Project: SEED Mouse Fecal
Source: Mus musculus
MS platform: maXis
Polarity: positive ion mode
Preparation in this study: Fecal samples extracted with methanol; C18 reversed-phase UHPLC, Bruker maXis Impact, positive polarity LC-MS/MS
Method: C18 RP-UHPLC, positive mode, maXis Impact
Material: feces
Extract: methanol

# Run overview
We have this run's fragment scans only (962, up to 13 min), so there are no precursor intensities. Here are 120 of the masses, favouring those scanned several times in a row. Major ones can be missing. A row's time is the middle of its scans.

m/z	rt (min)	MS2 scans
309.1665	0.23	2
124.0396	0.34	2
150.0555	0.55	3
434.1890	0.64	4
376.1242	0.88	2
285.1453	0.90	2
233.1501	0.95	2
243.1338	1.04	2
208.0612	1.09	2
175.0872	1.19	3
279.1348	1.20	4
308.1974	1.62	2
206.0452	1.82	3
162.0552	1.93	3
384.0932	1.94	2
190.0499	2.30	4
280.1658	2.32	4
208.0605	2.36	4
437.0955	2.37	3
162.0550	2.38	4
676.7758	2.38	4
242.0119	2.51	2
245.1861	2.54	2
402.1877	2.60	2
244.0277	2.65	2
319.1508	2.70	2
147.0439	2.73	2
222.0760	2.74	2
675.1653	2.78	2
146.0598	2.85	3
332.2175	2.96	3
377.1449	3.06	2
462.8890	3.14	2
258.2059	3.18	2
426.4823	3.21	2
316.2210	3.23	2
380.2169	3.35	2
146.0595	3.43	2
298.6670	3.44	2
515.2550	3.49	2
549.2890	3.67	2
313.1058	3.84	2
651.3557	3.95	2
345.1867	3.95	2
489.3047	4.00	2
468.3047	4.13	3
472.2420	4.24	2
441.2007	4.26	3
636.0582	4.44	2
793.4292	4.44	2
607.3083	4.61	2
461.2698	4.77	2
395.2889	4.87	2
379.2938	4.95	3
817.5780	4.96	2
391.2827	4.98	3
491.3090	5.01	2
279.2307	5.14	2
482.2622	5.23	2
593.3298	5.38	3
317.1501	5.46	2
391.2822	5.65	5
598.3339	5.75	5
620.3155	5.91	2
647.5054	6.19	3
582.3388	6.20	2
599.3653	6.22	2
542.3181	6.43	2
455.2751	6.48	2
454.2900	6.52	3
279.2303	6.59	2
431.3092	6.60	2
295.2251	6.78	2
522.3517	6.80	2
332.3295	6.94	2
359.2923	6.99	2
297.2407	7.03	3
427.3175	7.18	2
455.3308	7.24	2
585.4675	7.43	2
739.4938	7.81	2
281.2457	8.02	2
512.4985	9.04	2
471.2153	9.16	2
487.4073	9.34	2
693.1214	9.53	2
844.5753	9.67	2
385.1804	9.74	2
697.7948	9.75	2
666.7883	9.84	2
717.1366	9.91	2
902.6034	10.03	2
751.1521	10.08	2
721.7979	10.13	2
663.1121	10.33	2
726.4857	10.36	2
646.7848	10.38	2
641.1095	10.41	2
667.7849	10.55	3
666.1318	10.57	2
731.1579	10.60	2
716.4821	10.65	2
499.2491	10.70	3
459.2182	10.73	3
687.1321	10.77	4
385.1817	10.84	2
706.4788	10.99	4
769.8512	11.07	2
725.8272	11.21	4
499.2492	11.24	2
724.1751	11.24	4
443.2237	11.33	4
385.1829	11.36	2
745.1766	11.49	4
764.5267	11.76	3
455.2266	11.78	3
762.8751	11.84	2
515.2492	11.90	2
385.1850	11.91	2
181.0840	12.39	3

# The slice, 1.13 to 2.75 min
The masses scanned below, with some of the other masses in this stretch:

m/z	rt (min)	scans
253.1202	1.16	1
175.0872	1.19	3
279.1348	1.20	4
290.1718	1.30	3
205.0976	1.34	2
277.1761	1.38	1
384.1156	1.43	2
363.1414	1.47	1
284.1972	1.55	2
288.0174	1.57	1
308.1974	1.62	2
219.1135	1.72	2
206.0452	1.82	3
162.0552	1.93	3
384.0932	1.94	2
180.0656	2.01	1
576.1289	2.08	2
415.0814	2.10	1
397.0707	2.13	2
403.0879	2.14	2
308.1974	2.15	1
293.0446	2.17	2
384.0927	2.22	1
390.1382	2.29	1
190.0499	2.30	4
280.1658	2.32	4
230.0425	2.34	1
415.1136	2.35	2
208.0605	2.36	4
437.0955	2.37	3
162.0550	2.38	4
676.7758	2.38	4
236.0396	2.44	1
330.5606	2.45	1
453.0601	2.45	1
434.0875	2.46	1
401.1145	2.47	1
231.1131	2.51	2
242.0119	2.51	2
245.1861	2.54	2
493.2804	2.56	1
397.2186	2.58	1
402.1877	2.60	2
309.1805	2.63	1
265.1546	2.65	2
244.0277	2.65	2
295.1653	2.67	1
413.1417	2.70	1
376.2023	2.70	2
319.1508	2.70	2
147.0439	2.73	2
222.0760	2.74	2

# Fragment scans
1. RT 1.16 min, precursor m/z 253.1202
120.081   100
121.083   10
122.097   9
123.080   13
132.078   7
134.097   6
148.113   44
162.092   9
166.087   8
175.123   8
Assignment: Fragments with one fitting formula: 122.097 C8H12N+. Formula candidates: C12H18ClN4+, score 0.14. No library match.

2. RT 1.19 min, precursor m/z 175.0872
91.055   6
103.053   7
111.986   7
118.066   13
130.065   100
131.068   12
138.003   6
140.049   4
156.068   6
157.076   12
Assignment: Ion C10H11N2O+, likely [M+H]+ of C10H10N2O; structure open.
Peaks: 91.055 C7H7+ (C3H4N2O lost); 103.053 C8H7+ (C2H4N2O lost); 118.066 C8H8N+ (C2H3NO lost); 130.065 C9H8N+ (CH3NO lost); 140.049 C10H6N+ (H2O + NH3 lost); 157.076 C10H9N2+ (H2O lost)
Structure candidates for C10H10N2O [M+H]+, most likely first: 2-amino-1-(1H-indol-3-yl)ethanone, NCC(=O)c1c[nH]c2ccccc12 16%; not listed 84%

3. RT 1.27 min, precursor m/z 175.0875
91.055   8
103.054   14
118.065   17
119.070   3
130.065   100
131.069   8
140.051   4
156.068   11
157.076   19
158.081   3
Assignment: Ion C10H11N2O+, likely [M+H]+ of C10H10N2O; structure open.
Peaks: 91.055 C7H7+ (C3H4N2O lost); 103.054 C8H7+ (C2H4N2O lost); 118.065 C8H8N+ (C2H3NO lost); 130.065 C9H8N+ (CH3NO lost); 157.076 C10H9N2+ (H2O lost)
Structure candidates for C10H10N2O [M+H]+, most likely first: 2-amino-1-(1H-indol-3-yl)ethanone, NCC(=O)c1c[nH]c2ccccc12 18%; not listed 82%

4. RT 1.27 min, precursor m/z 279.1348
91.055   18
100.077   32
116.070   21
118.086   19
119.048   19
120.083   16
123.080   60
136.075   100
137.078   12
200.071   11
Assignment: Tentatively tyrosyl-proline, NC(Cc1ccc(O)cc1)C(=O)N1CCCC1C(=O)O or a related isomer (C14H18N2O4, [M+H]+). This scan alone may not settle the call.
Peaks: 91.055 C7H7+; 100.077 C5H10NO+; 116.070 C5H10NO2+; 118.086 C5H12NO2+; 119.048 C8H7O+; 123.080 C8H11O+; 136.075 C8H10NO+; 200.071 C12H10NO2+
Structure candidates for C14H18N2O4 [M+H]+, most likely first: tyrosyl-proline, NC(Cc1ccc(O)cc1)C(=O)N1CCCC1C(=O)O 34%; not listed 66%

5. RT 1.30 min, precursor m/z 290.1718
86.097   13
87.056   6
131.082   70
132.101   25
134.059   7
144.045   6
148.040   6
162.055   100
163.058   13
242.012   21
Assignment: Ion C12H24N3O5+, likely [M+H]+ of C12H23N3O5; structure open.
Peaks: 86.097 C5H12N+; 87.056 C3H7N2O+; 131.082 C5H11N2O2+; 132.101 C6H14NO2+; 134.059 C8H8NO+; 144.045 C9H6NO+; 148.040 C8H6NO2+; 162.055 C9H8NO2+
Structure candidates for C12H23N3O5 [M+H]+, most likely first: Ser-Ala-Ile, CCC(C)C(NC(=O)C(C)NC(=O)C(N)CO)C(=O)O 6%; Ser-Ala-Leu, CC(C)CC(NC(=O)C(C)NC(=O)C(N)CO)C(=O)O 5%; not listed 89%

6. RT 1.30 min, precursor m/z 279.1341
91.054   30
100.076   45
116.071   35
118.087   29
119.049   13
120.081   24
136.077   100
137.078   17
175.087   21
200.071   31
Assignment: Best ion formula, uncertain: C14H19N2O4+.
Peaks: 91.054 C7H7+; 100.076 C5H10NO+; 116.071 C5H10NO2+; 118.087 C5H12NO2+; 119.049 C8H7O+; 120.081 C8H10N+; 136.077 C8H10NO+; 175.087 C10H11N2O+; 200.071 C12H10NO2+

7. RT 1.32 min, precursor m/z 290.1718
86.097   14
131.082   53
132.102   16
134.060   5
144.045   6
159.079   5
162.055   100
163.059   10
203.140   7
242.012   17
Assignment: Ion C12H24N3O5+, likely [M+H]+ of C12H23N3O5; structure open.
Peaks: 86.097 C5H12N+; 131.082 C5H11N2O2+; 132.102 C6H14NO2+; 134.060 C8H8NO+; 144.045 C9H6NO+; 159.079 C11H11O+; 162.055 C9H8NO2+
Structure candidates for C12H23N3O5 [M+H]+, most likely first: Ser-Ala-Ile, CCC(C)C(NC(=O)C(C)NC(=O)C(N)CO)C(=O)O 6%; Ser-Ala-Leu, CC(C)CC(NC(=O)C(C)NC(=O)C(N)CO)C(=O)O 5%; not listed 89%

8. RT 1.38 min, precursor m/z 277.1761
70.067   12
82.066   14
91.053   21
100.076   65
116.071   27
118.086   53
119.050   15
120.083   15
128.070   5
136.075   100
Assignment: Fragments with one fitting formula: 118.086 C5H12NO2+, 116.071 C5H10NO2+. No formula scored well. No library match.

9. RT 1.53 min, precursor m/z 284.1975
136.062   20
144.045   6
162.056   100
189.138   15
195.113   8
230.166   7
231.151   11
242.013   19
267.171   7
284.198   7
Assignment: Best ion formula, uncertain: C14H26N3O3+. This scan alone may not settle the call. Some main peaks are unassigned, so the spectrum may be mixed.

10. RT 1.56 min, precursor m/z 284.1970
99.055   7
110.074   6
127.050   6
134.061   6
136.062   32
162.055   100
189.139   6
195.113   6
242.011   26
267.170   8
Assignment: Best ion formula, uncertain: C14H26N3O3+. This scan alone may not settle the call. Some main peaks are unassigned, so the spectrum may be mixed.

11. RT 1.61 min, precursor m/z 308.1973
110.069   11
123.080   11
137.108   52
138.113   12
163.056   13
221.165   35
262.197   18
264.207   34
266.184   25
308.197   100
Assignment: Ion C16H26N3O3+, likely [M+H]+ of C16H25N3O3; structure open. This scan alone may not settle the call.
Peaks: 110.069 C5H8N3+; 123.080 C8H11O+; 137.108 C8H13N2+; 221.165 C13H21N2O+ (C3H5NO2 lost); 264.207 C15H26N3O+ (CO2 lost); 266.184 C14H24N3O2+ (C2H2O lost); 308.197 precursor

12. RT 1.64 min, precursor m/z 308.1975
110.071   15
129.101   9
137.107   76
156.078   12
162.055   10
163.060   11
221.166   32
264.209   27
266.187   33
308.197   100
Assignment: Ion C16H26N3O3+, likely [M+H]+ of C16H25N3O3; structure open. This scan alone may not settle the call.
Peaks: 110.071 C5H8N3+; 129.101 C6H13N2O+; 137.107 C8H13N2+; 162.055 C9H8NO2+; 266.187 C14H24N3O2+ (C2H2O lost); 308.197 precursor

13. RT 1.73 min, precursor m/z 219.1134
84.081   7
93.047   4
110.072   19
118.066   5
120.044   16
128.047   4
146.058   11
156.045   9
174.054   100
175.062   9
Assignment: Ion C12H15N2O2+, likely [M+H]+ of C12H14N2O2; structure open.
Peaks: 84.081 C5H10N+; 118.066 C8H8N+; 120.044 C7H6NO+ (C5H9NO lost); 146.058 C9H8NO+ (C3H7NO lost); 156.045 C10H6NO+; 174.054 C10H8NO2+ (C2H7N lost)
Structure candidates for C12H14N2O2 [M+H]+, most likely first: 3-[(dimethylamino)methyl]-4-hydroxy-1H-quinolin-2-one, CN(C)Cc1c(O)c2ccccc2[nH]c1=O 46%; not listed 54%

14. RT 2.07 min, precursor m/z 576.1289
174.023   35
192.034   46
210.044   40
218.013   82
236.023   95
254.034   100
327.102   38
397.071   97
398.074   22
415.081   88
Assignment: Formula candidates: C30H26NO9S+, score 0.16. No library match.

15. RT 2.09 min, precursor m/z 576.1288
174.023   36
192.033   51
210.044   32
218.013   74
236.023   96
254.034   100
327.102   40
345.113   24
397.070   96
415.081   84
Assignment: Formula candidates: C30H26NO9S+, score 0.16. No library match.

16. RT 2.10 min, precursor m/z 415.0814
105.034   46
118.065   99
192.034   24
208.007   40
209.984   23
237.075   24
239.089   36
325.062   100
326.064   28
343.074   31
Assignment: Fragments with one fitting formula: 118.065 C8H8N+. Formula candidates: C16H19N2O9S+, score 0.12. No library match.

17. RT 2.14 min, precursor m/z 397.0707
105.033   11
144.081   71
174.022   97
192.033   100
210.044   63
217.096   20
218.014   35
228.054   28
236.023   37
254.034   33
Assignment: Fragments with one fitting formula: 144.081 C10H10N+. Formula candidates: C16H17N2O8S+, score 0.09. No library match.

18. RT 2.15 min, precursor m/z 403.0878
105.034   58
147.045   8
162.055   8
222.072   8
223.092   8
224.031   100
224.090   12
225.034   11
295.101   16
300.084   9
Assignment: Best ion formula, uncertain: C17H20KN2O7+. This ion alone may not settle the call.
Peaks: 105.034 C7H5O+; 147.045 C9H7O2+; 162.055 C9H8NO2+; 223.092 C7H15N2O6+; 224.031 C8H11KNO4+; 224.090 C11H14NO4+

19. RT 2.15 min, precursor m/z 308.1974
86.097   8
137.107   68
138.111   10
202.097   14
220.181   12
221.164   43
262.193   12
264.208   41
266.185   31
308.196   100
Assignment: Ion C16H26N3O3+, likely [M+H]+ of C16H25N3O3; structure open. This scan alone may not settle the call.
Peaks: 86.097 C5H12N+; 137.107 C8H13N2+; 221.164 C13H21N2O+ (C3H5NO2 lost); 264.208 C15H26N3O+ (CO2 lost); 266.185 C14H24N3O2+ (C2H2O lost); 308.196 precursor

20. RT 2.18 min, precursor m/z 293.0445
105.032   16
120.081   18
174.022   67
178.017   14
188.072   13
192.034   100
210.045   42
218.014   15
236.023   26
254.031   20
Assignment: Mass differences fit C2H5NO2 to 218.014. No formula scored well. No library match.

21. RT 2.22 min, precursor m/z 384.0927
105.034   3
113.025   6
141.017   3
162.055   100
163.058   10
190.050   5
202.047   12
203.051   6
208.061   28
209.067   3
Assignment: Ion C16H18NO10+, likely [M+H]+ of C16H17NO10; structure open. Likely class: Organooxygen compounds. This scan alone may not settle the call.
Peaks: 162.055 C9H8NO2+; 190.050 C10H8NO3+; 202.047 C11H8NO3+; 208.061 C10H10NO4+

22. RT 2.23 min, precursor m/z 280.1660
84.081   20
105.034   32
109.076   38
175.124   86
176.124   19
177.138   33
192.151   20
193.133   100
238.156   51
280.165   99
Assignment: Ion C14H22N3O3+, likely [M+H]+ of C14H21N3O3; structure open.
Peaks: 84.081 C5H10N+; 105.034 C7H5O+; 109.076 C6H9N2+; 175.124 C11H15N2+; 177.138 C11H17N2+; 193.133 C11H17N2O+ (C3H5NO2 lost); 280.165 precursor

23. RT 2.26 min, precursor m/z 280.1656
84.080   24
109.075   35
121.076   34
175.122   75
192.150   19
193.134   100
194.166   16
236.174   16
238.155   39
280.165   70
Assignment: Ion C14H22N3O3+, likely [M+H]+ of C14H21N3O3; structure open.
Peaks: 84.080 C5H10N+; 109.075 C6H9N2+; 121.076 C7H9N2+; 175.122 C11H15N2+; 192.150 C11H18N3+ (C3H4O3 lost); 193.134 C11H17N2O+ (C3H5NO2 lost); 236.174 C13H22N3O+ (CO2 lost); 238.155 C12H20N3O2+ (C2H2O lost); 280.165 precursor

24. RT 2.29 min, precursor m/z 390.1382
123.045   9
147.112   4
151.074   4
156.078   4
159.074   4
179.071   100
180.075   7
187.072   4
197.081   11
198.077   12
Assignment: Ion C16H24NO10+, likely [M+NH4]+ of C16H20O10; structure open. Likely class: Organooxygen compounds.
Peaks: 179.071 C10H11O3+; 197.081 C10H13O4+

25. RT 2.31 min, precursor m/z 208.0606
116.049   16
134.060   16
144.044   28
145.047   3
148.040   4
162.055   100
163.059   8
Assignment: The ion is C10H10NO4+. This scan alone may not settle the call.
Peaks: 116.049 C8H6N+ (C2H4O4 lost); 134.060 C8H8NO+ (C2H2O3 lost); 144.044 C9H6NO+ (CH2O2 + H2O lost); 162.055 C9H8NO2+ (CH2O2 lost)

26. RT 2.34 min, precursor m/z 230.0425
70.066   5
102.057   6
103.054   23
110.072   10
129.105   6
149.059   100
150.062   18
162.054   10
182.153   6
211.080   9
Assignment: Best ion formula, uncertain: C7H13NNaO4S+. This ion alone may not settle the call. Some main peaks are unassigned, so the spectrum may be mixed.

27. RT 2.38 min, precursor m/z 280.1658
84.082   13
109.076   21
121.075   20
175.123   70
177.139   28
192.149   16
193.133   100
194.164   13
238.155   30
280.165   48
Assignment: Ion C14H22N3O3+, likely [M+H]+ of C14H21N3O3; structure open.
Peaks: 84.082 C5H10N+; 109.076 C6H9N2+; 121.075 C7H9N2+; 175.123 C11H15N2+; 177.139 C11H17N2+; 192.149 C11H18N3+ (C3H4O3 lost); 193.133 C11H17N2O+ (C3H5NO2 lost); 194.164 C11H20N3+ (C3H2O3 lost); 238.155 C12H20N3O2+ (C2H2O lost); 280.165 precursor

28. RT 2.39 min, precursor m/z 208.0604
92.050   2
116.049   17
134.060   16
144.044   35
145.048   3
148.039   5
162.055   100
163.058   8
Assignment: The ion is C10H10NO4+. This scan alone may not settle the call.
Peaks: 116.049 C8H6N+ (C2H4O4 lost); 134.060 C8H8NO+ (C2H2O3 lost); 144.044 C9H6NO+ (CH2O2 + H2O lost); 148.039 C8H6NO2+ (C2H4O2 lost); 162.055 C9H8NO2+ (CH2O2 lost)

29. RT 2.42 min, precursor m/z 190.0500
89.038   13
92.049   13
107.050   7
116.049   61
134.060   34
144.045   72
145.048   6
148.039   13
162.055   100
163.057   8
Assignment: Reads as metal adduct ion.

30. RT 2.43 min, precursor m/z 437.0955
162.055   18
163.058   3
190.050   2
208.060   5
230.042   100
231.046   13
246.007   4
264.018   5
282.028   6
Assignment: Best ion formula, uncertain: C20H18N2NaO8+.
Peaks: 162.055 C9H8NO2+; 208.060 C10H10NO4+

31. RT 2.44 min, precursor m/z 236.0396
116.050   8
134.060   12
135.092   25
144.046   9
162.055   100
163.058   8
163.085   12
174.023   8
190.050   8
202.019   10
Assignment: Fragments with one fitting formula: 116.050 C8H6N+. Formula candidates: C8H11FNO4S+, score 0.15. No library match.

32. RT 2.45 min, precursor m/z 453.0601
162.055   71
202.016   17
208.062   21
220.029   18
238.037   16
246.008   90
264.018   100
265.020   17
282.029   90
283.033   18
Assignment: No formula scored well. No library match.

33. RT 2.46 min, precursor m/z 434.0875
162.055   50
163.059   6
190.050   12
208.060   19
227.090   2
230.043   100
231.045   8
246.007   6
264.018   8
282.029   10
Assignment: Formula candidates: C15H20N3O10S+, score 0.09. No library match.

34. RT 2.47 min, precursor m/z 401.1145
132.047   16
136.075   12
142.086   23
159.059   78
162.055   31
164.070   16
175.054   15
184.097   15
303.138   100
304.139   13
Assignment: Tentatively S-acetylphosphopantotheine, CC(=O)SCCNC(=O)CCNC(=O)C(O)C(C)(C)COP(=O)(O)O (C13H25N2O8PS, [M+H]+).
Peaks: 132.047 C5H10NOS+; 136.075 C8H10NO+; 142.086 C7H12NO2+; 159.059 C6H11N2OS+; 162.055 C9H8NO2+; 164.070 C9H10NO2+; 175.054 C6H11N2O2S+; 184.097 C9H14NO3+; 303.138 C13H23N2O4S+ (H3PO4 lost)
Structure candidates for C13H25N2O8PS [M+H]+, most likely first: S-acetylphosphopantotheine, CC(=O)SCCNC(=O)CCNC(=O)C(O)C(C)(C)COP(=O)(O)O 58%; CC(=O)SCCNC(=O)CCNC(=O)C(O)CC(C)(C)OP(=O)(O)O 3%; not listed 39%

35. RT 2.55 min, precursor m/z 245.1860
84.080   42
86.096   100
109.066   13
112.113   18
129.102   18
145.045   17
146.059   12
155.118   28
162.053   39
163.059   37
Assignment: Ion C12H25N2O3+, likely [M+H]+ of C12H24N2O3; structure open. This scan alone may not settle the call.
Peaks: 84.080 C5H10N+; 86.096 C5H12N+; 112.113 C7H14N+; 129.102 C6H13N2O+; 155.118 C8H15N2O+ (C4H10O2 lost)

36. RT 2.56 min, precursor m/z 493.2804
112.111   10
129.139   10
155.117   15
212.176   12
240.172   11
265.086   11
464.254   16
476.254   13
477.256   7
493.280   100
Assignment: Tentatively O=C1C2c3cc(ccc3OC2c2ccc(O)cc2)C2CC(O)=NCCCN1CCCCNCCCN2 or a related isomer (C28H36N4O4, [M+H]+).
Peaks: 112.111 C7H14N+; 129.139 C7H17N2+; 155.117 C8H15N2O+; 212.176 C11H22N3O+; 265.086 C17H13O3+; 464.254 C27H34N3O4+ (CH3N lost); 476.254 C28H34N3O4+ (NH3 lost); 493.280 precursor
Structure candidates for C28H36N4O4 [M+H]+, most likely first: O=C1C2c3cc(ccc3OC2c2ccc(O)cc2)C2CC(O)=NCCCN1CCCCNCCCN2 42%; O=C1CC2NCCCNCCCCN(CCCN1)C(=O)C1c3c(cccc32)OC1c1ccc(O)cc1 13%; O=C1CC2NCCCNCCCCN(CCCN1)C(=O)C=Cc1ccc(O)c(c1)Oc1ccc2cc1 6%; not listed 39%

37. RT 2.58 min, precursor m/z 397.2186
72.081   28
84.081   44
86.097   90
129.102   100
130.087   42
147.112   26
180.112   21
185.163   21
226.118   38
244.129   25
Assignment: Fragments with one fitting formula: 86.097 C5H12N+, 84.081 C5H10N+, 72.081 C4H10N+. Possible markers: 86.097 (leucine or isoleucine immonium), 84.081 (lysine or pipecolate immonium). No formula scored well. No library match.

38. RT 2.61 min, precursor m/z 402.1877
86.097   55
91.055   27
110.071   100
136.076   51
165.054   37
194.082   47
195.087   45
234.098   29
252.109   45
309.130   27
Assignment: Fragments with one fitting formula: 86.097 C5H12N+. Possible markers: 86.097 (leucine or isoleucine immonium). No formula scored well. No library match.

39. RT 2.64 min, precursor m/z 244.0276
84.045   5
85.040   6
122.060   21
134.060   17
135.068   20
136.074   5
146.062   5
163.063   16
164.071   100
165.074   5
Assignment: Ion C9H10NO5S+, likely [M+H]+ of C9H9NO5S; structure open.
Peaks: 84.045 C4H6NO+; 122.060 C7H8NO+; 134.060 C8H8NO+; 136.074 C8H10NO+; 164.071 C9H10NO2+ (SO3 lost)
Structure candidates for C9H9NO5S [M+H]+, most likely first: O=C1CCc2cc(OS(=O)(=O)O)ccc2N1 (in silico) 20%; not listed 80%

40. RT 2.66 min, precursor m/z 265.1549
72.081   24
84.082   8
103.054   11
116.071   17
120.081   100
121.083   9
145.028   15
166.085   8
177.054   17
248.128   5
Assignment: Likely Phenylalanylvaline, CC(C)C(NC(=O)C(N)Cc1ccccc1)C(=O)O or a close isomer (C14H20N2O3, [M+H]+).
Peaks: 72.081 C4H10N+; 84.082 C5H10N+; 103.054 C8H7+; 116.071 C5H10NO2+; 120.081 C8H10N+; 145.028 C9H5O2+; 166.085 C9H12NO2+ (C5H9NO lost); 177.054 C10H9O3+ (C4H12N2 lost); 248.128 C14H18NO3+ (NH3 lost)
Structure candidates for C14H20N2O3 [M+H]+, most likely first: Phenylalanylvaline, CC(C)C(NC(=O)C(N)Cc1ccccc1)C(=O)O 46%; not listed 54%

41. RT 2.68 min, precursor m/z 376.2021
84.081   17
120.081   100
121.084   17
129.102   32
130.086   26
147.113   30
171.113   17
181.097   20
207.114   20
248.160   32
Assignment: Fragments with one fitting formula: 120.081 C8H10N+, 84.081 C5H10N+. Possible markers: 120.081 (phenylalanine immonium), 84.081 (lysine or pipecolate immonium). No formula scored well. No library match.

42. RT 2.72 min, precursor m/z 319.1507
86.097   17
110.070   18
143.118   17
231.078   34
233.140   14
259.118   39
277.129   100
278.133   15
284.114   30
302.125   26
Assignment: Best ion formula, uncertain: C14H19N6O3+. This scan alone may not settle the call.
Peaks: 86.097 C5H12N+; 110.070 C5H8N3+; 143.118 C7H15N2O+; 233.140 C12H17N4O+ (C2H2N2O2 lost); 259.118 C13H15N4O2+ (CH4N2O lost); 277.129 C13H17N4O3+ (CH2N2 lost); 284.114 C14H14N5O2+ (H2O + NH3 lost); 302.125 C14H16N5O3+ (NH3 lost)

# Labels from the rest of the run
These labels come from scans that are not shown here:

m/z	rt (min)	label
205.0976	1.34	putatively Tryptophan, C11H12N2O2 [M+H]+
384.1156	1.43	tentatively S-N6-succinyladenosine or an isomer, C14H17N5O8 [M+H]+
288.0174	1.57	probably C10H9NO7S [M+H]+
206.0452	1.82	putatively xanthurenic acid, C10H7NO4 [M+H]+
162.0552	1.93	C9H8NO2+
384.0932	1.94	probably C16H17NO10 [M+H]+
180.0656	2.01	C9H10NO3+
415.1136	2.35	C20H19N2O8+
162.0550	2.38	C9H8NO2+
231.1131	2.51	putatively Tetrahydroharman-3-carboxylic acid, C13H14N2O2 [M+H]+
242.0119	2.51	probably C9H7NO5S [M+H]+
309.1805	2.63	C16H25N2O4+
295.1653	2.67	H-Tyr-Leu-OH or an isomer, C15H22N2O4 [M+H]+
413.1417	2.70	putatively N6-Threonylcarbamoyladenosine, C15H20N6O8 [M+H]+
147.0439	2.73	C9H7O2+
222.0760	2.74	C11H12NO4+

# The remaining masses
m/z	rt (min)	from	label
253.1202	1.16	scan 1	not assigned
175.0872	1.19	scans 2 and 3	probably C10H10N2O [M+H]+
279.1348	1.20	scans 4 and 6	tentatively tyrosyl-proline or an isomer, C14H18N2O4 [M+H]+
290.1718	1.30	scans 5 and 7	probably C12H23N3O5 [M+H]+
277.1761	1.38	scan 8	not assigned
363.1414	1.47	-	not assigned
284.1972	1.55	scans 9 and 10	tentatively C14H26N3O3+ (the spectrum may be mixed)
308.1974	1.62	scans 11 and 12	probably C16H25N3O3 [M+H]+
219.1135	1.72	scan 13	probably C12H14N2O2 [M+H]+
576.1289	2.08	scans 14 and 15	not assigned
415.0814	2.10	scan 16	not assigned
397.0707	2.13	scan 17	not assigned
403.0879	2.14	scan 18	tentatively C17H20KN2O7+
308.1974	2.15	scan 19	probably C16H25N3O3 [M+H]+
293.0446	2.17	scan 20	not assigned
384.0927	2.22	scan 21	probably C16H17NO10 [M+H]+
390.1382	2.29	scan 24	probably C16H20O10 [M+NH4]+
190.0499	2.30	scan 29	probably a metal adduct ion
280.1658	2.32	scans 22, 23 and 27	probably C14H21N3O3 [M+H]+
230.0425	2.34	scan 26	tentatively C7H13NNaO4S+ (the spectrum may be mixed)
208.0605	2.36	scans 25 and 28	probably C10H10NO4+
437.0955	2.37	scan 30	tentatively C20H18N2NaO8+
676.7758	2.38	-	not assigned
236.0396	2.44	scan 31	not assigned
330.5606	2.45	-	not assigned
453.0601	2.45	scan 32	not assigned
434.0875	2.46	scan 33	not assigned
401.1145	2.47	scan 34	tentatively S-acetylphosphopantotheine, C13H25N2O8PS [M+H]+
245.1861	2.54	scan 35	probably C12H24N2O3 [M+H]+
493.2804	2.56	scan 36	tentatively O=C1C2c3cc(ccc3OC2c2ccc(O)cc2)C2CC(O)=NCCCN1CCCCNCCCN2 or an isomer, C28H36N4O4 [M+H]+
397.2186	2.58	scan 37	not assigned
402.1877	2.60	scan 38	not assigned
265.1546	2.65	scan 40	likely Phenylalanylvaline or an isomer, C14H20N2O3 [M+H]+
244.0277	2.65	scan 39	probably C9H9NO5S [M+H]+
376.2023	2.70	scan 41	not assigned
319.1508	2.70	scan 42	tentatively C14H19N6O3+